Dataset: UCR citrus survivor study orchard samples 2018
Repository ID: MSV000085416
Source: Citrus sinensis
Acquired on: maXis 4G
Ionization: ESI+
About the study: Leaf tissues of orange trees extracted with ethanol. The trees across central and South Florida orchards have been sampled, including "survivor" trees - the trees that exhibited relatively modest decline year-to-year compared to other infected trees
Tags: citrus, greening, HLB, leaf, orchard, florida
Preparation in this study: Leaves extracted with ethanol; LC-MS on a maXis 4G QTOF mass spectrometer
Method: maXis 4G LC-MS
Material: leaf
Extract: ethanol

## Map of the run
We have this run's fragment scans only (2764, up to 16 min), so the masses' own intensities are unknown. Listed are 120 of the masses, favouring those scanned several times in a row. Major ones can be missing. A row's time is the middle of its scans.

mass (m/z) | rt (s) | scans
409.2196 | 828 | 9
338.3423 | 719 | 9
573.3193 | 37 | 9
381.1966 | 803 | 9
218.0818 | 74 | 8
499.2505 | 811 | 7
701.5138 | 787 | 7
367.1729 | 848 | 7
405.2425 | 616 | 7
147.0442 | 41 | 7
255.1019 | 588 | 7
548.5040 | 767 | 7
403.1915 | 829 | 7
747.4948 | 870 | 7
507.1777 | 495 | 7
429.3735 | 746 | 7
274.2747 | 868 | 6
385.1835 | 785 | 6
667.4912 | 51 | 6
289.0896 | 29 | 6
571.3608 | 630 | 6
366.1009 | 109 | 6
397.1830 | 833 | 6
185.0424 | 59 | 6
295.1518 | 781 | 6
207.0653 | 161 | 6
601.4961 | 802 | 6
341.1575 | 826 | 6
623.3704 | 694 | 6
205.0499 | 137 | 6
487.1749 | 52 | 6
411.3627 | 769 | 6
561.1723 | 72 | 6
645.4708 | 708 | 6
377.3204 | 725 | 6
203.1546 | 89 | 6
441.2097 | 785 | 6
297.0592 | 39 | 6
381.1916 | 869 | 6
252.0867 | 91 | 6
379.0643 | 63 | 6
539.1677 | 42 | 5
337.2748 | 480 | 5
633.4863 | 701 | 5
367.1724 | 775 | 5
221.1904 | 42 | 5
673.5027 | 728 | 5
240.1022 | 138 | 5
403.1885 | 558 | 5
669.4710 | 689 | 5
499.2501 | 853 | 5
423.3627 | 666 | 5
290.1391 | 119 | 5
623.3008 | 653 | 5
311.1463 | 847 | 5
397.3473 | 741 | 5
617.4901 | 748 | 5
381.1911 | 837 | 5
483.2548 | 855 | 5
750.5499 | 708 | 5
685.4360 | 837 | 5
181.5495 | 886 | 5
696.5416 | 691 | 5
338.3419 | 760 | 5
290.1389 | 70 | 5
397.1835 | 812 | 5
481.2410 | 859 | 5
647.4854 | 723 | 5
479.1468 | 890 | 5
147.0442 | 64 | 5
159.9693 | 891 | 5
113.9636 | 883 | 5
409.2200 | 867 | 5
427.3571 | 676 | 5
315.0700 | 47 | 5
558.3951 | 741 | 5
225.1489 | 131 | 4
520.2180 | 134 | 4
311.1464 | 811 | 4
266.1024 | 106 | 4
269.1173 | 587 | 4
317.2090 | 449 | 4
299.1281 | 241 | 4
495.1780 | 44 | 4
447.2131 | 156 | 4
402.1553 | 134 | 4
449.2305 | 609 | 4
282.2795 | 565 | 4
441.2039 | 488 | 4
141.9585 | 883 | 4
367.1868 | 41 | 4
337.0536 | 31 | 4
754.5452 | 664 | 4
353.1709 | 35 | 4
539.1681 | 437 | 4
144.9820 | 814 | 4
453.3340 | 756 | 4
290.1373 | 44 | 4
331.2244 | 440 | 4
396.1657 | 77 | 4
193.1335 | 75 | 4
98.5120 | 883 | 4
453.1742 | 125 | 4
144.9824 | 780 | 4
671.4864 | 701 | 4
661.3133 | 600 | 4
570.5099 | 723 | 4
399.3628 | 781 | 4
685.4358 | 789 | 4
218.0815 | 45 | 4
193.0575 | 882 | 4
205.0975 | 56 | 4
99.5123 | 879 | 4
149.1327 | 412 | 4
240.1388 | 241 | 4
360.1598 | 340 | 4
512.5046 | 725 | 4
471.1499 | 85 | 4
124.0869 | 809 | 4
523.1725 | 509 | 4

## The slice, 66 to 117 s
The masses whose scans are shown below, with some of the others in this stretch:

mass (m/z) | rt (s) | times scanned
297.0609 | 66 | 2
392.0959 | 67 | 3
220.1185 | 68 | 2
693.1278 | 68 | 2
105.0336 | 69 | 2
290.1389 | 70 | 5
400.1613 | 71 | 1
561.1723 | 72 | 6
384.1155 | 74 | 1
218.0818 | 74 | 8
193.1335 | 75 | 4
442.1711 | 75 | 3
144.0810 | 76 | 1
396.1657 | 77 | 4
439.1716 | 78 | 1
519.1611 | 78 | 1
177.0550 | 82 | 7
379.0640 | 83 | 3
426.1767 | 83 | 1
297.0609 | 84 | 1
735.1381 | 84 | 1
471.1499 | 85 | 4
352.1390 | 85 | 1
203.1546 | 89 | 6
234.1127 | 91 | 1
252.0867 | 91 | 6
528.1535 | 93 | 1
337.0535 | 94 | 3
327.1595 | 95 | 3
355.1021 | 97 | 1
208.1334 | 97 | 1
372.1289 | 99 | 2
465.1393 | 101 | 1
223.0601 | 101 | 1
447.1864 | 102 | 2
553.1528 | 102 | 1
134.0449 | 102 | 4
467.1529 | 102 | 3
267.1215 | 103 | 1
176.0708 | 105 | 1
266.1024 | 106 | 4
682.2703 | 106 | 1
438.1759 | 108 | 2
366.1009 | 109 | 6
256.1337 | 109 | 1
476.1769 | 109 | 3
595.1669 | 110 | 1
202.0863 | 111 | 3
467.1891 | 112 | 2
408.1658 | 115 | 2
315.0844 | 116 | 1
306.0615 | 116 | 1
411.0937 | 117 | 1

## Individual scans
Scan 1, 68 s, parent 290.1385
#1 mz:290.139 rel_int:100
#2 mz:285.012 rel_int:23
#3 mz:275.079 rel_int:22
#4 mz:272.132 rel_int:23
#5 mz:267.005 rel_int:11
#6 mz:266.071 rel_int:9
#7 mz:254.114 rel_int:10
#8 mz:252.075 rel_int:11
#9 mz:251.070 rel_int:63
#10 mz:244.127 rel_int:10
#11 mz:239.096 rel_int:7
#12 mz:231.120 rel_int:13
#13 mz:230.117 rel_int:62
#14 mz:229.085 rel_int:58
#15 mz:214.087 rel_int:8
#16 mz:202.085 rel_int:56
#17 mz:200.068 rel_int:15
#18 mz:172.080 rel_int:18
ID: Precursor loses C2H4O2 to 230.117. Tentative composition C16H20NO4+. A better scan would help confirm this.

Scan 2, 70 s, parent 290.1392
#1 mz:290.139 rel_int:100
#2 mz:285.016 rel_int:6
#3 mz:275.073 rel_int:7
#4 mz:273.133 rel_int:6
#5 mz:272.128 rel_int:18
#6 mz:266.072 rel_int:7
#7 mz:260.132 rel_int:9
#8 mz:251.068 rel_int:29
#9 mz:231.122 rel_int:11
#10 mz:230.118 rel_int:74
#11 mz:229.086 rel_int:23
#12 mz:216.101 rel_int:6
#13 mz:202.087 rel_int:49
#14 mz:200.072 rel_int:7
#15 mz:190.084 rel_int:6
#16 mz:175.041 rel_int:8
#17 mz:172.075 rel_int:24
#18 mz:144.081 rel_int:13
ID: Fragment formulas: 272.128 C16H18NO3+, 230.118 C14H16NO2+, 229.086 C14H13O3+, 172.075 C11H10NO+. C16H20NO4+; most likely C16H19NO4 as [M+H]+. No structure assigned. (p = 0.97)

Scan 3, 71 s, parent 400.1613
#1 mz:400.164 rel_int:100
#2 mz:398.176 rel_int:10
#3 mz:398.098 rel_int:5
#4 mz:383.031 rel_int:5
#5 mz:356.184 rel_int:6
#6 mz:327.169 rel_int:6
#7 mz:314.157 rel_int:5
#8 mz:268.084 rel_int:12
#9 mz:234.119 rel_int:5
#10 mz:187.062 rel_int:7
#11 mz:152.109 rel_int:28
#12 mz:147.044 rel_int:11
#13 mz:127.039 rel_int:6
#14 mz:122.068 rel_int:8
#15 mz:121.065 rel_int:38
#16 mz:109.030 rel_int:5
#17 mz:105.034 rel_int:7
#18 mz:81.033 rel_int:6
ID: Fragments with one fitting formula: 127.039 C6H7O3+, 121.065 C8H9O+.

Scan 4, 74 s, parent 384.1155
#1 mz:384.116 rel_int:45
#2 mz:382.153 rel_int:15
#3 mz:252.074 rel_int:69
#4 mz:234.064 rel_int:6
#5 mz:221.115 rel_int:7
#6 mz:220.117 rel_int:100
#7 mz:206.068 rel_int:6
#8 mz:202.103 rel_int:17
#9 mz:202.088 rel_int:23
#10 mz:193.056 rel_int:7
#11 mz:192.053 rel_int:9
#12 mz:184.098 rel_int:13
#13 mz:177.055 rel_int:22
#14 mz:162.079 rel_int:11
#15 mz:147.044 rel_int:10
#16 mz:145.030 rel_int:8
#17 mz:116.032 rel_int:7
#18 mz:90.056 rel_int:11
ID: Precursor loses C5H8O4 to 252.074. Assigned ions: 193.056 C4H9N4O5+, 177.055 C10H9O3+, 147.044 C9H7O2+. The ion is C14H18N5O8+.

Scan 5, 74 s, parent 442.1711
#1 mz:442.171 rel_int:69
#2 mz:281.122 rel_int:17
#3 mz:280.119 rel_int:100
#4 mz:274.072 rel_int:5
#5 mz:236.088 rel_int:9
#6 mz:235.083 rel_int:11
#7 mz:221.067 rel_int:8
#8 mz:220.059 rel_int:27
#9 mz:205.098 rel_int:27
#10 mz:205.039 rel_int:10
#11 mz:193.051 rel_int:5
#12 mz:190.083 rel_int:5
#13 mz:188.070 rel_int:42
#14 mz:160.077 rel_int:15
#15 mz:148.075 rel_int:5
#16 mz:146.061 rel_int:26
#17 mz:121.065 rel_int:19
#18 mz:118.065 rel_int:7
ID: Precursor loses C6H10O5 to 280.119. Fragments with one fitting formula: 121.065 C8H9O+, 118.065 C8H8N+.

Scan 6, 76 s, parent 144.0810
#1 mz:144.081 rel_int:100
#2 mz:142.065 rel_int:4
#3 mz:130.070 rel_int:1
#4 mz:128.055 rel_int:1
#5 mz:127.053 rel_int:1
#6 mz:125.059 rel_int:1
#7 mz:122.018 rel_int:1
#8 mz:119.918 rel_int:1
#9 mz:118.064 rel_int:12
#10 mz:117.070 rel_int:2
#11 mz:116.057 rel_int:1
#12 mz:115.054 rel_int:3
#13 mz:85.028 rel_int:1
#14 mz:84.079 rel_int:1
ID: Precursor loses HCN to 117.070. The ion is C10H10N+. A better scan would help confirm this.

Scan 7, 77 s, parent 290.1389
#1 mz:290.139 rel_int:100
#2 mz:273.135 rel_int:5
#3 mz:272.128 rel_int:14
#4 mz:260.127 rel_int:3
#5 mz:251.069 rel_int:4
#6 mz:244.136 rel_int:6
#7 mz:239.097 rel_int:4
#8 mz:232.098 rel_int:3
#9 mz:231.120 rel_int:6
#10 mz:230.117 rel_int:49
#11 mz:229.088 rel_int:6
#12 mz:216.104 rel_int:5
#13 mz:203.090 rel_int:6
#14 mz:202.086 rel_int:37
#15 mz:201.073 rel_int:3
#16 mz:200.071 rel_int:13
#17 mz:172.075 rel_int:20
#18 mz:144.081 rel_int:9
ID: Assigned product ions: 272.128 C16H18NO3+, 230.117 C14H16NO2+, 202.086 C12H12NO2+, 200.071 C12H10NO2+, 172.075 C11H10NO+, 144.081 C10H10N+. C16H20NO4+; most likely C16H19NO4 as [M+H]+. No structure assigned. (p = 0.97) Class: Quinolines and derivatives.

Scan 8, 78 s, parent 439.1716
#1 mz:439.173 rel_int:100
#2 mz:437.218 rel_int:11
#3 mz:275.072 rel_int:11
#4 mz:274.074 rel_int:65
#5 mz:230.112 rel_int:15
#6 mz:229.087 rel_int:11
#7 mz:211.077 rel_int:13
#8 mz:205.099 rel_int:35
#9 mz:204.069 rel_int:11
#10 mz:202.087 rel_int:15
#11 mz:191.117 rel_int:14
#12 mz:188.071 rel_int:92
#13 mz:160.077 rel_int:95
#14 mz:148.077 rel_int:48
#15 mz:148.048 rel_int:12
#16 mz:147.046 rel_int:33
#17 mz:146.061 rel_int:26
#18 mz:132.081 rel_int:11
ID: Tentative composition C20H27N2O9+. A better scan would help confirm this.

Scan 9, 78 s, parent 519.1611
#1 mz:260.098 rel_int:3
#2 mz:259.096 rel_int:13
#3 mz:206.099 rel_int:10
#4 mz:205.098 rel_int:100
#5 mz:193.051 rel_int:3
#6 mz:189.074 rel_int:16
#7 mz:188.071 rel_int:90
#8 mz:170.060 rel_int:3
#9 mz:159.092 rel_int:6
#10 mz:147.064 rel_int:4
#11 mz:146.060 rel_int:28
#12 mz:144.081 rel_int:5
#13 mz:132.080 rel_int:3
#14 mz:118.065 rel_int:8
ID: Fragment formulas: 205.098 C11H13N2O2+, 188.071 C11H10NO2+, 146.060 C9H8NO+. Tentative composition C24H27N2O11+. (p = 0.69)

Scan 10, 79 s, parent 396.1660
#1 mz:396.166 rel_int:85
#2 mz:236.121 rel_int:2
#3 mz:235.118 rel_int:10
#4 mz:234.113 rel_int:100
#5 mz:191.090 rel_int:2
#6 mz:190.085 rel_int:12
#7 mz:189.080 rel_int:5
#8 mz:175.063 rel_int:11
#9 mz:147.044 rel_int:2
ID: C19H26NO8+; most likely C19H25NO8 as [M+H]+. No structure assigned. (p = 0.90).
Chance of each structure for C19H25NO8 [M+H]+:
  CC(O)Cc1cc(=O)c2cc(OC3OC(CO)C(O)C(O)C3O)ccc2n1C (in silico), p=12%
  something else, p=88%

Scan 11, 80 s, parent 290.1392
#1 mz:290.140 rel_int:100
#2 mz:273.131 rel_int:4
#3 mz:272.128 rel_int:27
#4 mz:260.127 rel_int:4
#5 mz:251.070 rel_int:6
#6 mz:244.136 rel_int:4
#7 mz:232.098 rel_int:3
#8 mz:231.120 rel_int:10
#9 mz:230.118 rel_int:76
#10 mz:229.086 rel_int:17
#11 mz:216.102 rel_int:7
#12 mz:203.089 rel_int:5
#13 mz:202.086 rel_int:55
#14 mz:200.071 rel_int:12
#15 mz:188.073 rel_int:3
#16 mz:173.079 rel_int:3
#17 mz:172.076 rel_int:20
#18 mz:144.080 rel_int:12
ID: Fragment formulas: 230.118 C14H16NO2+, 202.086 C12H12NO2+. C16H20NO4+; most likely C16H19NO4 as [M+H]+. No structure assigned. (p = 0.97)

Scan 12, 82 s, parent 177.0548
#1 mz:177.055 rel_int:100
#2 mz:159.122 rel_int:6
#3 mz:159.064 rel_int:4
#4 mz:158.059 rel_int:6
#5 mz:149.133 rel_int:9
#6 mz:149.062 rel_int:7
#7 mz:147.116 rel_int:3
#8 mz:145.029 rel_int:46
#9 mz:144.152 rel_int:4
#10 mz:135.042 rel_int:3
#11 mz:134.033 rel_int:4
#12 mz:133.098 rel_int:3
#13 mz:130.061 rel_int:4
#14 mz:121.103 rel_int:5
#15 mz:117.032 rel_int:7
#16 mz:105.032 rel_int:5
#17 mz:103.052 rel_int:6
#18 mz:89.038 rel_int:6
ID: Peaks explained: 145.029 C9H5O2+, 89.038 C7H5+. C10H9O3+; most likely C10H8O3 as [M+H]+. No structure assigned. (p = 0.90)

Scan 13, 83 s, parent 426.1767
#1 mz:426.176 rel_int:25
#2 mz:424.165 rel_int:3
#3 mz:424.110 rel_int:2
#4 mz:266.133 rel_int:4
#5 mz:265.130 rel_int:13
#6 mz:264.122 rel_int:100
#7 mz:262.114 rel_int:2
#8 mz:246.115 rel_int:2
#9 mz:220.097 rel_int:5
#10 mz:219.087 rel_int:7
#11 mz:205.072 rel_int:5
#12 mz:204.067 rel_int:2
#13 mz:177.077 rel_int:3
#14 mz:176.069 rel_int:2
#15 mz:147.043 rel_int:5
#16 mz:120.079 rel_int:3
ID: Precursor loses C6H10O5 to 264.122. Assigned ions: 264.122 C14H18NO4+, 219.087 C9H15O6+, 147.043 C9H7O2+. C20H28NO9+; most likely C20H27NO9 as [M+H]+. No structure assigned. (p = 0.84)

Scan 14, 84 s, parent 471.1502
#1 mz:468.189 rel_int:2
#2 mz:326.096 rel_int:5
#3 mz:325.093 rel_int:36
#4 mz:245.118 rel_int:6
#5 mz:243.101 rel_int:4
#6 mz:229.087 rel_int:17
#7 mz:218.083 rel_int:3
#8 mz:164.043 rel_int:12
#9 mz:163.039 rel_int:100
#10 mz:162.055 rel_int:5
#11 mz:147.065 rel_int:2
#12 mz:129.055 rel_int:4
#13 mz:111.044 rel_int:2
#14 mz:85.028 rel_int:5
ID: Peaks explained: 325.093 C15H17O8+, 245.118 C15H17O3+, 163.039 C9H7O3+. C21H27O12+; most likely C21H26O12 as [M+H]+. No structure assigned. (p = 0.95).
Chance of each structure for C21H26O12 [M+H]+:
  CC1OC(OCC2OC(Oc3ccc4ccc(=O)oc4c3)C(O)C(O)C2O)C(O)C(O)C1O, p=43%
  CC1OC(OC2C(Oc3ccc4ccc(=O)oc4c3)OC(CO)C(O)C2O)C(O)C(O)C1O, p=6%
  something else, p=51%

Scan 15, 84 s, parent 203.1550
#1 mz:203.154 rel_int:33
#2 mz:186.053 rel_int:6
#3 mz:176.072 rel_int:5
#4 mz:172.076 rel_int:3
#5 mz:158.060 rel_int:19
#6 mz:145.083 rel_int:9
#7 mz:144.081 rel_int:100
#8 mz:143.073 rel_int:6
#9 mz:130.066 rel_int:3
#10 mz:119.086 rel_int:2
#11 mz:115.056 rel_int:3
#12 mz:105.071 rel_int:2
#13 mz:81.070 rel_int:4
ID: Assigned product ions: 144.081 C10H10N+, 81.070 C6H9+. The ion is C13H19N2+. (p = 0.99)

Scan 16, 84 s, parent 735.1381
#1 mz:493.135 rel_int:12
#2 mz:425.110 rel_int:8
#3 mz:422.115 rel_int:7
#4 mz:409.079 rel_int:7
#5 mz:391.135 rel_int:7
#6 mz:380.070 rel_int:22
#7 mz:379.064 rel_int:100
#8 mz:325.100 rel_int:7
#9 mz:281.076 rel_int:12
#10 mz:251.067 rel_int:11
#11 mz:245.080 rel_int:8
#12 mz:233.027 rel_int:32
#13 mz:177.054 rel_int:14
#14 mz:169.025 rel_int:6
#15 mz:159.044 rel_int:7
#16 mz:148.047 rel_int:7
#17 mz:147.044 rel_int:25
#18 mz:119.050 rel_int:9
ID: Likely Coumaroyl + C6H9O8, O=C(C=Cc1ccc(O)cc1)OC(C(=O)O)C(O)C(O)C(O)C(=O)O or a close isomer (C15H16O10, [2M+Na]+). Another ion of the same compound would help confirm this. (p = 0.77)

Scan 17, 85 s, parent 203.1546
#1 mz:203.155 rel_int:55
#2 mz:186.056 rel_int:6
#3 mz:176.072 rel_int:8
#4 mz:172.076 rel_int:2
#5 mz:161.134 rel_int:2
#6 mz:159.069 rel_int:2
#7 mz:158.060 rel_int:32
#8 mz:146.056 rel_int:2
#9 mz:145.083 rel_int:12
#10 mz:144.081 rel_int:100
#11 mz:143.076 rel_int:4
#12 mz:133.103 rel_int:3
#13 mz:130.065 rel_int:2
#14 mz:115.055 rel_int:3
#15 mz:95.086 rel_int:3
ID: The ion is C13H19N2+. (p = 0.99)

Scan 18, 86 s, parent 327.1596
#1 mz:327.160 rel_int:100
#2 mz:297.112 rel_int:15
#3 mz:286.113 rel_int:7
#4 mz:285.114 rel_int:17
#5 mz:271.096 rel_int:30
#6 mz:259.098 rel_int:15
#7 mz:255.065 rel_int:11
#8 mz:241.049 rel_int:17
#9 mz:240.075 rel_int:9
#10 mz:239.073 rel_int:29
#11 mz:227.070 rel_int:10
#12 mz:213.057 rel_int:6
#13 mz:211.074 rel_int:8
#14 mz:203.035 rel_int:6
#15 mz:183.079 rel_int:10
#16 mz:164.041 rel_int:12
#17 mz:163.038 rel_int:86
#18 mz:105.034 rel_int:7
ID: Assigned ions: 271.096 C16H15O4+, 163.038 C9H7O3+. C20H23O4+; most likely C20H22O4 as [M+H]+. No structure assigned. (p = 0.97).
Chance of each structure for C20H22O4 [M+H]+:
  C=CC(C)(C)c1c(OC)c2c(c3ccc(=O)oc13)OC(C)(C)C=C2, p=10%
  Dentatin, C=CC(C)(C)c1c2c(c(OC)c3ccc(=O)oc13)C=CC(C)(C)O2, p=8%
  something else, p=82%

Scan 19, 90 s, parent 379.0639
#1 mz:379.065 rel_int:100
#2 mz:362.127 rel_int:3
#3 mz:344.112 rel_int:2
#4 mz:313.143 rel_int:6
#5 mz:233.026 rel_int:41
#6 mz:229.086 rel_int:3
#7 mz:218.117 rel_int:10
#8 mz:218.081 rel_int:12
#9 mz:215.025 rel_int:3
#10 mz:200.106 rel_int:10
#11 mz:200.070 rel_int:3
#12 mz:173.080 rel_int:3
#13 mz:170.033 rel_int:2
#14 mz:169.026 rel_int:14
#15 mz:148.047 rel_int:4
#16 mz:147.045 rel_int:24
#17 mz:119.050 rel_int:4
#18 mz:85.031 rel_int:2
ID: Comes out with scan 16, and the two masses fit one molecule, C15H16O10, as [2M+Na]+ there and [M+Na]+ here. That would make the ion C15H16NaO10+.
Chance of each structure for C15H16O10 [M+Na]+:
  Coumaroyl + C6H9O8, O=C(C=Cc1ccc(O)cc1)OC(C(=O)O)C(O)C(O)C(O)C(=O)O, p=21%
  something else, p=79%

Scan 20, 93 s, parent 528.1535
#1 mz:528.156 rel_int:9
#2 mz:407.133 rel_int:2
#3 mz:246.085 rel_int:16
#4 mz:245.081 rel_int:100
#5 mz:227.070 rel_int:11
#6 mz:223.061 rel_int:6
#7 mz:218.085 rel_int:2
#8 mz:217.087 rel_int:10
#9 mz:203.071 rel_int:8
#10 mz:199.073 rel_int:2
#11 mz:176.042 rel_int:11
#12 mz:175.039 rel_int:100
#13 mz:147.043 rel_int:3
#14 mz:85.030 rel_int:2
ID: Assigned product ions: 245.081 C14H13O4+, 175.039 C10H7O3+. Tentative composition C23H30NO11S+. (p = 0.78)

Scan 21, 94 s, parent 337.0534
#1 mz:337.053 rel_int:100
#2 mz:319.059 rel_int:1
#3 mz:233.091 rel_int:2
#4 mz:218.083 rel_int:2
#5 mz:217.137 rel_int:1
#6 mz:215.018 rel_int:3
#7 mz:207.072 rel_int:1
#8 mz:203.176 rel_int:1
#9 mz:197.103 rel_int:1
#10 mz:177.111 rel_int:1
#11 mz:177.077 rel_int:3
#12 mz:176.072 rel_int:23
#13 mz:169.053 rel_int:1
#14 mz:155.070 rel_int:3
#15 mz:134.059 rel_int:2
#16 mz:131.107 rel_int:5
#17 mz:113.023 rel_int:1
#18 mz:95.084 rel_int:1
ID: Fragments with one fitting formula: 155.070 C8H11O3+, 131.107 C7H15O2+, 113.023 C5H5O3+.

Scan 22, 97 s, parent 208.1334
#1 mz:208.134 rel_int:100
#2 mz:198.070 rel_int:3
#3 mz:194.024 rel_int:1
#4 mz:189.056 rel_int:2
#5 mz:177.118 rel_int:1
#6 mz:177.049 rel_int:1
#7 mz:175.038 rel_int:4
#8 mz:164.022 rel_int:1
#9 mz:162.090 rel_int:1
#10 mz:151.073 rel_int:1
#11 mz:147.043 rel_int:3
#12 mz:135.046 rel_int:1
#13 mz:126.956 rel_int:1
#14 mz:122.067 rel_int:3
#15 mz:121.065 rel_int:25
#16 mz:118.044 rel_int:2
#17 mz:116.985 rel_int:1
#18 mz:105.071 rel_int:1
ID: The ion is C12H18NO2+. A better scan would help confirm this. (p = 0.97)

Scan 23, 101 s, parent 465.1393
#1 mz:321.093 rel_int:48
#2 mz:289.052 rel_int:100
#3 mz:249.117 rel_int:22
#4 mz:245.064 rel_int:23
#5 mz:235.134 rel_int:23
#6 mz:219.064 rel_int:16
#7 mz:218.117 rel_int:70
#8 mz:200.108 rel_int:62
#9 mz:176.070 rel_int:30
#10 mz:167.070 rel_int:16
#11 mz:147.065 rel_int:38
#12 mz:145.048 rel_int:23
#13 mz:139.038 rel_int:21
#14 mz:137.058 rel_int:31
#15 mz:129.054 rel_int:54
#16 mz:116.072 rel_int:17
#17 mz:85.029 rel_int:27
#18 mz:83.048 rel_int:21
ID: The ion is C22H25O11+. A better scan would help confirm this. Some main peaks are unassigned, so the spectrum may be mixed.

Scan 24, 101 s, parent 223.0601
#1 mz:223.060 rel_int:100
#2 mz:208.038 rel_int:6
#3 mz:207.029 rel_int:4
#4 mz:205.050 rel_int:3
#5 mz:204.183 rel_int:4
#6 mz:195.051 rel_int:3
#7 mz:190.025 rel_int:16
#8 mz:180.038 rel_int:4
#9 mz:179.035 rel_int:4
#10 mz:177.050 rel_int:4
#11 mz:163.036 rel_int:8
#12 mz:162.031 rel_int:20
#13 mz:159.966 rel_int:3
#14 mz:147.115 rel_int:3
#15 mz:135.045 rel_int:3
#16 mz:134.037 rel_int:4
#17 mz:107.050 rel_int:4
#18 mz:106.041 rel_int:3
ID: Assigned product ions: 207.029 C10H7O5+, 107.050 C7H7O+. [M+H]+ of C11H10O5; a weak lead is Isofraxidin, COc1cc2ccc(=O)oc2c(OC)c1O or something close to it.

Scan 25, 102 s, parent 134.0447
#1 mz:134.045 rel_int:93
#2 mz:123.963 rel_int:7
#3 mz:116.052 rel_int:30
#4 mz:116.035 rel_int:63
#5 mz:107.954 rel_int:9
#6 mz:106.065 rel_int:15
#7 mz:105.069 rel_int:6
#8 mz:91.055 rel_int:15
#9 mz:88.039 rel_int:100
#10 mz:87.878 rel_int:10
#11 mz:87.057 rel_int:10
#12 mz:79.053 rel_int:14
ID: Precursor loses H2O to 116.035, CH2O2 to 88.039. C4H8NO4+; most likely C4H7NO4 as [M+H]+. No structure assigned. A better scan would help confirm this. (p = 0.90).
Chance of each structure for C4H7NO4 [M+H]+:
  Aspartic acid, NC(CC(=O)O)C(=O)O, p=10%
  something else, p=90%

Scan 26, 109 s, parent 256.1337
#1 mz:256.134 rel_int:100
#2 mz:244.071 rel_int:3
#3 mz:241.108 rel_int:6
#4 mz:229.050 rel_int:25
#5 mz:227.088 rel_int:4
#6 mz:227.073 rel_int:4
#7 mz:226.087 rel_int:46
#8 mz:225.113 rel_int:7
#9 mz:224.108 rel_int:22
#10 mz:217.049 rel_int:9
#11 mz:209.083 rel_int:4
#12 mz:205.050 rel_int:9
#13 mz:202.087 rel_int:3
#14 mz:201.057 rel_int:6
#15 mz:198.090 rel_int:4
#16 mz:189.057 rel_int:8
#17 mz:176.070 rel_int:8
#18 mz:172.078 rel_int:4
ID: Fragment formulas: 226.087 C14H12NO2+, 224.108 C15H14NO+, 198.090 C13H12NO+, 176.070 C10H10NO2+. The ion is C16H18NO2+. (p = 0.93)

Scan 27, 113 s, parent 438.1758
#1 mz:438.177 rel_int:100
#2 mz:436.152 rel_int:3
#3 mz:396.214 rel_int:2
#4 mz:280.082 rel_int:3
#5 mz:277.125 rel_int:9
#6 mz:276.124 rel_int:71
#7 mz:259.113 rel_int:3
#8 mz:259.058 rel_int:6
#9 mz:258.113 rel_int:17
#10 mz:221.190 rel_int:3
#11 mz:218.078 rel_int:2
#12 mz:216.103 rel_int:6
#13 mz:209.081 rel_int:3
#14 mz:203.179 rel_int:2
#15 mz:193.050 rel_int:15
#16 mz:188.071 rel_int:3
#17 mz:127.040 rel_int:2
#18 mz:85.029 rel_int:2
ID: Assigned ions: 276.124 C15H18NO4+, 258.113 C15H16NO3+, 193.050 C10H9O4+. C21H28NO9+; most likely C21H27NO9 as [M+H]+. No structure assigned. (p = 0.93)

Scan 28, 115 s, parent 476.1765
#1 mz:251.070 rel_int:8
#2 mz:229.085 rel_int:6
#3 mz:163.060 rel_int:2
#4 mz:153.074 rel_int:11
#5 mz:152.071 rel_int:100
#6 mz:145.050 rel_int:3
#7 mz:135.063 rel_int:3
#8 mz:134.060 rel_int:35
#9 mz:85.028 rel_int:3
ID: Peaks explained: 251.070 C16H11O3+, 229.085 C14H13O3+, 152.071 C8H10NO2+, 134.060 C8H8NO+. The ion is C20H30NO12+. (p = 1.00)

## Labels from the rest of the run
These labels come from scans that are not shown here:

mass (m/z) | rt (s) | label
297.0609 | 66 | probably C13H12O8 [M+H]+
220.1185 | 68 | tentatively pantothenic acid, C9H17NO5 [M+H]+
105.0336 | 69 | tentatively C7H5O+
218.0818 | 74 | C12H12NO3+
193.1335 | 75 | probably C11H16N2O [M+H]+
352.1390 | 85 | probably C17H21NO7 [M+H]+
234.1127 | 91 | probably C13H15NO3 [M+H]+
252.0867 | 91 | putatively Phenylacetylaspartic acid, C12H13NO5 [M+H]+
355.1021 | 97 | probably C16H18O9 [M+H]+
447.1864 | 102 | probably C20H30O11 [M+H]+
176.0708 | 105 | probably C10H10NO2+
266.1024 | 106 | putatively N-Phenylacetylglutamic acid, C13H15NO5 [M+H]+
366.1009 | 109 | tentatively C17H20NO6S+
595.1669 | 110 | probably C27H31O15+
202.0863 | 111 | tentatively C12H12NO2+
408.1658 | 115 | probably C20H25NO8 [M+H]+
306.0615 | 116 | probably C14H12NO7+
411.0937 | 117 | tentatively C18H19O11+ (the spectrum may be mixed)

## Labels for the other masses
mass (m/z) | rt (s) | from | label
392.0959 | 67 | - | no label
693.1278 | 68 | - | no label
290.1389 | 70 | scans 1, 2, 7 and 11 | probably C16H19NO4 [M+H]+
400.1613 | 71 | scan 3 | no label
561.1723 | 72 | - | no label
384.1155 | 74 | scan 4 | probably C14H18N5O8+
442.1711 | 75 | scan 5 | no label
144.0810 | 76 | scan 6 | probably C10H10N+
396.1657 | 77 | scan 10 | probably C19H25NO8 [M+H]+
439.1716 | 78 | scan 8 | tentatively C20H27N2O9+
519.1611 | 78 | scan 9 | tentatively C24H27N2O11+
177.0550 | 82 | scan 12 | probably C10H8O3 [M+H]+
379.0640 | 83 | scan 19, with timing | probably [M+Na]+ of the molecule that gives 735.1381 (likely Coumaroyl + C6H9O8 or an isomer)
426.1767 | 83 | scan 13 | probably C20H27NO9 [M+H]+
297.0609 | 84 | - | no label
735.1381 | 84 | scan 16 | likely Coumaroyl + C6H9O8 or an isomer, C15H16O10 [2M+Na]+
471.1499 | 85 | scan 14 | probably C21H26O12 [M+H]+
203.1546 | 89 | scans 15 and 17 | C13H19N2+
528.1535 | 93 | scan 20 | tentatively C23H30NO11S+
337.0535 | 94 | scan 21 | no label
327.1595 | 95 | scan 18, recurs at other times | probably C20H22O4 [M+H]+ (perhaps background, or a peak's tail)
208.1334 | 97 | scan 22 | probably C12H18NO2+
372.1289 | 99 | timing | probably [M+NH4]+ of the molecule that gives 355.1021 (C16H18O9)
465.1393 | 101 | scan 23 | probably C22H25O11+ (the spectrum may be mixed)
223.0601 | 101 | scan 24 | tentatively Isofraxidin or an isomer, C11H10O5 [M+H]+
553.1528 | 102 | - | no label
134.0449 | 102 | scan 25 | probably C4H7NO4 [M+H]+
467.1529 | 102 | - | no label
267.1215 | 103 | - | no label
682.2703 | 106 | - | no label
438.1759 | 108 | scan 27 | probably C21H27NO9 [M+H]+
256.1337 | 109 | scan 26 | C16H18NO2+
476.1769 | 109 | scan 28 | C20H30NO12+
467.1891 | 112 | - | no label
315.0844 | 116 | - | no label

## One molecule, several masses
- At 84 s, 2 masses probably come from one molecule, likely Coumaroyl + C6H9O8 or an isomer (C15H16O10): 735.1381 [2M+Na]+ and 379.0640 [M+Na]+.
- At 97 s, 2 masses probably come from one molecule, C16H18O9: 355.1021 [M+H]+ and 372.1289 [M+NH4]+.